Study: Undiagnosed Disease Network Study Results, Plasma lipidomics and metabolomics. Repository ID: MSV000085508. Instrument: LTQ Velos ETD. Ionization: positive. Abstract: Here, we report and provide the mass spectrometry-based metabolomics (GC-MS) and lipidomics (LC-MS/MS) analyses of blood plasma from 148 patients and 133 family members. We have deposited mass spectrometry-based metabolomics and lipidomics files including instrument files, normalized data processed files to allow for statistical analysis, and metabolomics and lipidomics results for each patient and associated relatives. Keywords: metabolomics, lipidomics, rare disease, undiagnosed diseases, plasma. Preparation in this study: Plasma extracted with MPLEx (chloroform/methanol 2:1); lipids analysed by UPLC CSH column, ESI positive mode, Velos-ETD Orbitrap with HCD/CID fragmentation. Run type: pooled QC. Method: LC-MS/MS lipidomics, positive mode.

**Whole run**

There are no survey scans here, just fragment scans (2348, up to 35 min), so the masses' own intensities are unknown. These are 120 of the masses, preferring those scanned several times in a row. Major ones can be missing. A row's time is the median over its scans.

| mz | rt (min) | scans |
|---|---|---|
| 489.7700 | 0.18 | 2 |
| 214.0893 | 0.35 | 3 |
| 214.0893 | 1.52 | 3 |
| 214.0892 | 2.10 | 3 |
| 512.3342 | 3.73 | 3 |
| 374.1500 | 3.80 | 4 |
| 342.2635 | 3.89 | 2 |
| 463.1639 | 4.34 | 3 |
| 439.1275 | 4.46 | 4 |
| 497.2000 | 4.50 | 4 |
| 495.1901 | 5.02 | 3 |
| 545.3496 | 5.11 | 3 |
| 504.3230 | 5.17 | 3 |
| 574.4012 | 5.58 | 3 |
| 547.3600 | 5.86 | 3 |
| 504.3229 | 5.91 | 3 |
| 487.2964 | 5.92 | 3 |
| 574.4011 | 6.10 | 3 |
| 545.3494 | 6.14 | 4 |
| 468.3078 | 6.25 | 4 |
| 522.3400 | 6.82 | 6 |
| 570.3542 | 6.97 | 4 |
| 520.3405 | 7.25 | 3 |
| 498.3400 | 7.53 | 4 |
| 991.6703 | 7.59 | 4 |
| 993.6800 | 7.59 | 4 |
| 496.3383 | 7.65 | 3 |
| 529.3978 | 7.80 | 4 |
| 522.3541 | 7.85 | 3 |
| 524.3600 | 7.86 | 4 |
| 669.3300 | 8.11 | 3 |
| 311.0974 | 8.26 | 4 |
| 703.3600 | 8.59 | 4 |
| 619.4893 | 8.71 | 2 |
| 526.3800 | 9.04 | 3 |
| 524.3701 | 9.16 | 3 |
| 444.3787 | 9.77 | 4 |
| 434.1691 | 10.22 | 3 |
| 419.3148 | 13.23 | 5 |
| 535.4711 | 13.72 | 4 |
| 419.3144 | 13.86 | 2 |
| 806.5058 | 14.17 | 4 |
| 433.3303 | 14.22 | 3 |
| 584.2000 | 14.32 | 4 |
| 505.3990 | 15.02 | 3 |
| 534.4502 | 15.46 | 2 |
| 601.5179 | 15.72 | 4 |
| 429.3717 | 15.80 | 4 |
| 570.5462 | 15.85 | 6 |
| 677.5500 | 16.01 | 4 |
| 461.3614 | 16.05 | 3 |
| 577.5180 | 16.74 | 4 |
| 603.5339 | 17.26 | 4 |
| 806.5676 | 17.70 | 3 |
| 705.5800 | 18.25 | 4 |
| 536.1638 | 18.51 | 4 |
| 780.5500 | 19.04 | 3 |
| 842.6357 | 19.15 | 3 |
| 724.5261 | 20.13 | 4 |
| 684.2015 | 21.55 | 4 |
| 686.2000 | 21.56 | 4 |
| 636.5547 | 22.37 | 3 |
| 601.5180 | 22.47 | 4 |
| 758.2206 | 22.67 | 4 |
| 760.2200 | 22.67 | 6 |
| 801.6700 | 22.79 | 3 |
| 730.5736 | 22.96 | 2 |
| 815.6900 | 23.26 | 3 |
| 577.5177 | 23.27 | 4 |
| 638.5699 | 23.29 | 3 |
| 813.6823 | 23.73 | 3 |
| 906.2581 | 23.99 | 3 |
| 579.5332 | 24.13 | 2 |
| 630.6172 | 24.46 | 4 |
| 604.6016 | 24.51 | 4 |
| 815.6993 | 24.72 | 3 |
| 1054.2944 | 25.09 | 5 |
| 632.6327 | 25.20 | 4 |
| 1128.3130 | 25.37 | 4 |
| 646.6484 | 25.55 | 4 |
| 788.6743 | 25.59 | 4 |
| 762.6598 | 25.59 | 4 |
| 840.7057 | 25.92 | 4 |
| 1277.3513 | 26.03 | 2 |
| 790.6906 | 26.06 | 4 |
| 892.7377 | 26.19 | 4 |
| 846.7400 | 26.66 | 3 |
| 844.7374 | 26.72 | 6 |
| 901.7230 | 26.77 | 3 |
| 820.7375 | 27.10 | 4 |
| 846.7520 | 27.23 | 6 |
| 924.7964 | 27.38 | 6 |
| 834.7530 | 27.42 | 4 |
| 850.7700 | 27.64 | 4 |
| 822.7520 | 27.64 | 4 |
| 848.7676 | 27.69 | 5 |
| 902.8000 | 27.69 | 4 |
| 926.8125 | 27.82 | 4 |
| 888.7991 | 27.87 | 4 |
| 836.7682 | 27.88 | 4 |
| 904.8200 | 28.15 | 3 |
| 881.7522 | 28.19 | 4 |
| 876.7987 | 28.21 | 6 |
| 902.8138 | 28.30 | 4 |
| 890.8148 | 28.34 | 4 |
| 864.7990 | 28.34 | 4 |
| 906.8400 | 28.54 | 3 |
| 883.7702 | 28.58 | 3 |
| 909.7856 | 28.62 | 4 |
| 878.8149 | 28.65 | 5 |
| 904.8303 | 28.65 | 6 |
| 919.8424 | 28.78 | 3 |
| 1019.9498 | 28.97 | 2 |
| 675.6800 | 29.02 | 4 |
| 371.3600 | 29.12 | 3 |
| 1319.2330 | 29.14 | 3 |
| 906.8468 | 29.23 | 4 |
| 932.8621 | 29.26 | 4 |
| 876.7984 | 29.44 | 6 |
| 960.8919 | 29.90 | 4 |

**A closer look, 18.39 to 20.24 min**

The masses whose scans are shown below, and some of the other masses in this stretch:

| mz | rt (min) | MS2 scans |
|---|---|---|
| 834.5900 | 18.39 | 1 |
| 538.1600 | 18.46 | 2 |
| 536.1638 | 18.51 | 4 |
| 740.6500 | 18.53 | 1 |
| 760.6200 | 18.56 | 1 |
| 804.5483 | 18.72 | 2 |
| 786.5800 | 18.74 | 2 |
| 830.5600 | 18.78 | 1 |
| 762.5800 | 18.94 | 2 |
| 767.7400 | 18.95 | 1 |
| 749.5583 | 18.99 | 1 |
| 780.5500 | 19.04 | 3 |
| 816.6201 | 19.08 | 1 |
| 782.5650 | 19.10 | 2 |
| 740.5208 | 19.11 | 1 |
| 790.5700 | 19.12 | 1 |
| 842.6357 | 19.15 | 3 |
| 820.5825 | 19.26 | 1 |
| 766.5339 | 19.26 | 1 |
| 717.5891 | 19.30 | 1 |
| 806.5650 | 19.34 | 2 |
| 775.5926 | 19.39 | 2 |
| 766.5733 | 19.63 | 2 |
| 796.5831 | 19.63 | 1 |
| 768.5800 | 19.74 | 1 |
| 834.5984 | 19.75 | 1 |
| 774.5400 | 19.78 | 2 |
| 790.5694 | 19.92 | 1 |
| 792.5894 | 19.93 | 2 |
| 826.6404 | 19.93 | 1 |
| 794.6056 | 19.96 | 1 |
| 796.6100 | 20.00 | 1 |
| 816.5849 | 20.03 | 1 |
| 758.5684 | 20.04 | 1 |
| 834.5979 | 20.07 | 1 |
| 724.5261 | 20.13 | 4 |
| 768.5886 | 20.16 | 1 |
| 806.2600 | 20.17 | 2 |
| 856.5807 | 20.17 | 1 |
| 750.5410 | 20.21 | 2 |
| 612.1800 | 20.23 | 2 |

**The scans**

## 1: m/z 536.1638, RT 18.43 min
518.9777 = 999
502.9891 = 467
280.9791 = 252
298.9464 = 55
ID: Likely siloxane background ion. This scan alone may not settle the call.

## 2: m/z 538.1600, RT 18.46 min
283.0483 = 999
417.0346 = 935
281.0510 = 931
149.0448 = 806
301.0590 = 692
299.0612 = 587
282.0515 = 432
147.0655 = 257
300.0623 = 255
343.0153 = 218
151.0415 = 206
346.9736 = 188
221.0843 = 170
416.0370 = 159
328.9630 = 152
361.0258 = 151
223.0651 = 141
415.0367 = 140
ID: Low-mass fragments fit 149.0448 C5H9O5+, 147.0655 C6H11O4+.

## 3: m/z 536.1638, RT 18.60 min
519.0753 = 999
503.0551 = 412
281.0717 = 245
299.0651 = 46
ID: Likely siloxane background ion. This scan alone may not settle the call.

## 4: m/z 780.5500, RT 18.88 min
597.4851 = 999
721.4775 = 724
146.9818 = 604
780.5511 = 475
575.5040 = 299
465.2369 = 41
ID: Likely formula C42H80NO8P ([M+Na]+, ion C42H80NNaO8P+).
Peak formulas, by exact mass:
  146.9818 = C2H5NaO4P+
  465.2369 = C23H39NaO6P+
  575.5040 = C37H67O4+
  721.4775 = C39H71NaO8P+ (loss of C3H9N)
  780.5511 = precursor

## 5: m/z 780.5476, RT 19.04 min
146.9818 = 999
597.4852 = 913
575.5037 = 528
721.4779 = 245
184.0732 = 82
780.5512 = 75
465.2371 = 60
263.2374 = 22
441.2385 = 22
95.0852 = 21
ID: Likely formula C42H80NO8P ([M+Na]+, ion C42H80NNaO8P+). Likely class: Glycerophospholipids.
Peak formulas, by exact mass:
  146.9818 = C2H5NaO4P+
  465.2371 = C23H39NaO6P+
  575.5037 = C37H67O4+
  721.4779 = C39H71NaO8P+ (loss of C3H9N)
  780.5512 = precursor

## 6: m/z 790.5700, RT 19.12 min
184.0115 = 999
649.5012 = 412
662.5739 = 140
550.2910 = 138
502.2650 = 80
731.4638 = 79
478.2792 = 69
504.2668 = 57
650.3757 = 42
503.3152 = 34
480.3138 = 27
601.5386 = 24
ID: Best ion formula, uncertain: C46H81NO7P+. This scan alone may not settle the call.

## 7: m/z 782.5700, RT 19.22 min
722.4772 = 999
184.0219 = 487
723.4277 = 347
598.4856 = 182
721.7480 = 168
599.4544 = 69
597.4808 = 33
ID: Best ion formula, uncertain: C44H81NO8P+. This scan alone may not settle the call. Much of the strong signal is not assigned to this ion.

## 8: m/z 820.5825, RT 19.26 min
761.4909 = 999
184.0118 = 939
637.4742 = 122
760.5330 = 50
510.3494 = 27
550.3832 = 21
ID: Best ion formula, uncertain: C47H83NO8P+. This scan alone may not settle the call.

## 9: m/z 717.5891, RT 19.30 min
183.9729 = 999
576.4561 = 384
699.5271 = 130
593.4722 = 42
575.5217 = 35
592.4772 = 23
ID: Best ion formula, uncertain: C40H82N2O6P+. This scan alone may not settle the call. Much of the strong signal is not assigned to this ion.

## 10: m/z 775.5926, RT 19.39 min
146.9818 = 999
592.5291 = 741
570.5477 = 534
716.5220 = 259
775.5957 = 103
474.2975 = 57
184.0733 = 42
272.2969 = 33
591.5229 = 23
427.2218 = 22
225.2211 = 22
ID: Best ion formula, uncertain: C42H84N2O8P+. This scan alone may not settle the call.
Peak formulas, by exact mass:
  184.0733 = C5H15NO4P+
  474.2975 = C24H45NO6P+
  592.5291 = C37H70NO4+
  716.5220 = C39H75NO8P+ (loss of C3H9N)
  775.5957 = precursor

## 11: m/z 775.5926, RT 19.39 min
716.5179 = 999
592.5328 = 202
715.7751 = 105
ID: Best ion formula, uncertain: C42H84N2O8P+. This scan alone may not settle the call.

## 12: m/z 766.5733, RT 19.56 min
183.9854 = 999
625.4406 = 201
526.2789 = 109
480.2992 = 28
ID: Best ion formula, uncertain: C44H81NO7P+. Much of the strong signal is not assigned to this ion.

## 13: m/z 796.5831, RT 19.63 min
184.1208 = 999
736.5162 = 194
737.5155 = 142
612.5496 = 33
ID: Best ion formula, uncertain: C45H83NO8P+. This scan alone may not settle the call. Much of the strong signal is not assigned to this ion.

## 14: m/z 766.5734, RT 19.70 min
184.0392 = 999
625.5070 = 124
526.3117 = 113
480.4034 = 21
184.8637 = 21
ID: Best ion formula, uncertain: C44H81NO7P+. This scan alone may not settle the call.
Peak formulas, by exact mass:
  184.0392 = C11H6NO2+
  625.5070 = C40H67NO4+•

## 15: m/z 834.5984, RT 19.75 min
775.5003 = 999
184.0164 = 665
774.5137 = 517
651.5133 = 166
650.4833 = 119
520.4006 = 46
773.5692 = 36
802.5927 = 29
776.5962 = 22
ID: Best ion formula, uncertain: C48H85NO8P+. This scan alone may not settle the call.

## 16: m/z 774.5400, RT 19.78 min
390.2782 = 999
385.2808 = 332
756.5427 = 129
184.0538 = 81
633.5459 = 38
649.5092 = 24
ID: Best ion formula, uncertain: C45H77NO7P+.
Peak formulas, by exact mass:
  390.2782 = C27H36NO+

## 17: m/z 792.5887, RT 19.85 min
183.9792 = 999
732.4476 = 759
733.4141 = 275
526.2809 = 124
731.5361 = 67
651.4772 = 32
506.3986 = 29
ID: Tentatively the lipid PC 38:4 (C46H84NO8P, [M+H-H2O]+). Much of the strong signal is not assigned to this ion.

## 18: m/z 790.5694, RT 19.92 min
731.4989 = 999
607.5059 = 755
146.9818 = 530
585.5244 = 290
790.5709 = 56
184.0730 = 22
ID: Likely formula C44H82NO7P ([M+Na]+, ion C44H82NNaO7P+). Likely class: Glycerophospholipids.
Peak formulas, by exact mass:
  146.9818 = C2H5NaO4P+
  585.5244 = C39H69O3+
  731.4989 = C41H73NaO7P+ (loss of C3H9N)
  790.5709 = precursor

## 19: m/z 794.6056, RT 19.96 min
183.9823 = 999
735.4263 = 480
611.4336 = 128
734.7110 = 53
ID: Best ion formula, uncertain: C46H85NO7P+. This scan alone may not settle the call. Much of the strong signal is not assigned to this ion.

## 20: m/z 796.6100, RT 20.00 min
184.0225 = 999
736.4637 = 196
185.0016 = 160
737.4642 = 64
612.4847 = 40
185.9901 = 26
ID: Best ion formula, uncertain: C46H85NO7P+. The selected precursor is its M+2 isotope peak.

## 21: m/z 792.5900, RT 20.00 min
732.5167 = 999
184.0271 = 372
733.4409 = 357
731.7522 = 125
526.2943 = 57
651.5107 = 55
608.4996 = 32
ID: Best ion formula, uncertain: C46H83NO7P+. This scan alone may not settle the call. Much of the strong signal is not assigned to this ion.

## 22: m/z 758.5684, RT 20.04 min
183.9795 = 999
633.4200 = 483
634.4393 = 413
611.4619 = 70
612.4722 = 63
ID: Likely formula C42H80NO8P ([M+H]+, ion C42H81NO8P+). Likely class: Glycerophospholipids.
Peak formulas, by exact mass:
  611.4619 = C32H68O8P+

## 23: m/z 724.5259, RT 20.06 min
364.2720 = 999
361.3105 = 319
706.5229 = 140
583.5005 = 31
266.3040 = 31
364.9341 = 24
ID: Ion formula C41H75NO7P+; adduct and structure open. This scan alone may not settle the call.

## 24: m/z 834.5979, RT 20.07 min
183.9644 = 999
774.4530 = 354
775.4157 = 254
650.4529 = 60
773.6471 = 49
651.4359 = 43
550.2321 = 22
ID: Best ion formula, uncertain: C48H85NO8P+. This scan alone may not settle the call.
Peak formulas, by exact mass:
  183.9644 = C2H3NO7P+
  650.4529 = C37H65NO6P+
  651.4359 = C37H64O7P+

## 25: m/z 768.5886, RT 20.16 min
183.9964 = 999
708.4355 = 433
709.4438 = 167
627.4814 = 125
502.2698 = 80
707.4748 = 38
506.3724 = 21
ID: Best ion formula, uncertain: C44H83NO7P+. This scan alone may not settle the call.

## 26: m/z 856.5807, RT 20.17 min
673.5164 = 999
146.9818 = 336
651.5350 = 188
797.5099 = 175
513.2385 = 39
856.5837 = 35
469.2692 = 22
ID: Tentatively the lipid PC 40:6 (C48H84NO8P, [M+Na]+).
Peak formulas, by exact mass:
  146.9818 = C2H5NaO4P+
  651.5350 = C43H71O4+
  797.5099 = C45H75NaO8P+ (loss of C3H9N)
  856.5837 = precursor

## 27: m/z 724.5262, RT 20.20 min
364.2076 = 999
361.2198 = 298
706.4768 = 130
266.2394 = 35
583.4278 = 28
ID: Best ion formula, uncertain: C41H75NO7P+. This scan alone may not settle the call.

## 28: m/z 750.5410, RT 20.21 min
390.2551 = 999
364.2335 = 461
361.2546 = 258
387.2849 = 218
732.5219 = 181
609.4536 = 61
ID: Best ion formula, uncertain: C43H77NO7P+.

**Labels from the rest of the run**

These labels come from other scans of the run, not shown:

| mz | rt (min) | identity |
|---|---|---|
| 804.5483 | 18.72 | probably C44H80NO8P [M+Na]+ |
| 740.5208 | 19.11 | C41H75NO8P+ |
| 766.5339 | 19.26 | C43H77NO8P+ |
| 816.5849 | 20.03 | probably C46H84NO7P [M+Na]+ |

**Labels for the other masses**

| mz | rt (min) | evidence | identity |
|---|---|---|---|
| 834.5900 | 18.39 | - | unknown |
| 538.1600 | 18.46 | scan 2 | unknown |
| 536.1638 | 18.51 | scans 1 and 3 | probably a siloxane background ion |
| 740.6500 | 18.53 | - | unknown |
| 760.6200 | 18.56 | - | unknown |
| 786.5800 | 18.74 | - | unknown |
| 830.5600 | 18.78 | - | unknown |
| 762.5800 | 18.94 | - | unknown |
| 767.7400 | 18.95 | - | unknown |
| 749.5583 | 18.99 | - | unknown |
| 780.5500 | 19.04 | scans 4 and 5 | probably C42H80NO8P [M+Na]+ |
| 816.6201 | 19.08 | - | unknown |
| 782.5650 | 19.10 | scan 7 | tentatively C44H81NO8P+ (the spectrum may be mixed) |
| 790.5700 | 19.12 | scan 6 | tentatively C46H81NO7P+ |
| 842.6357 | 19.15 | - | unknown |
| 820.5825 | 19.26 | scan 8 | tentatively C47H83NO8P+ |
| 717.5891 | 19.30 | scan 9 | tentatively C40H82N2O6P+ (the spectrum may be mixed) |
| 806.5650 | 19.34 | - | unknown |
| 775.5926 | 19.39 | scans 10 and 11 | tentatively C42H84N2O8P+ |
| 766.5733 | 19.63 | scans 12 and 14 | tentatively C44H81NO7P+ (the spectrum may be mixed) |
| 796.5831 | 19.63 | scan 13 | tentatively C45H83NO8P+ (the spectrum may be mixed) |
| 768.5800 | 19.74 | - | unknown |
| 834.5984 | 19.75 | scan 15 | tentatively C48H85NO8P+ |
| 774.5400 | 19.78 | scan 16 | tentatively C45H77NO7P+ |
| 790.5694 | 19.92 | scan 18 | probably C44H82NO7P [M+Na]+ |
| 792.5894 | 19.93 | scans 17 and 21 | tentatively PC 38:4, C46H84NO8P [M+H-H2O]+ (the spectrum may be mixed) |
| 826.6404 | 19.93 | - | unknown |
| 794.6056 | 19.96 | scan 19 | tentatively C46H85NO7P+ (the spectrum may be mixed) |
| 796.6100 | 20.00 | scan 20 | perhaps an isotope peak of C46H85NO7P+ |
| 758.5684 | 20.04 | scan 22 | probably C42H80NO8P [M+H]+ |
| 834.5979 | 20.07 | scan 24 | tentatively C48H85NO8P+ |
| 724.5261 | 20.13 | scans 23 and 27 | probably C41H75NO7P+ |
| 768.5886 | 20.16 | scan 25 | tentatively C44H83NO7P+ |
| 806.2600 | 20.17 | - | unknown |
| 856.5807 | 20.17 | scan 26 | tentatively PC 40:6, C48H84NO8P [M+Na]+ |
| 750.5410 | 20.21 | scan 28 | tentatively C43H77NO7P+ |
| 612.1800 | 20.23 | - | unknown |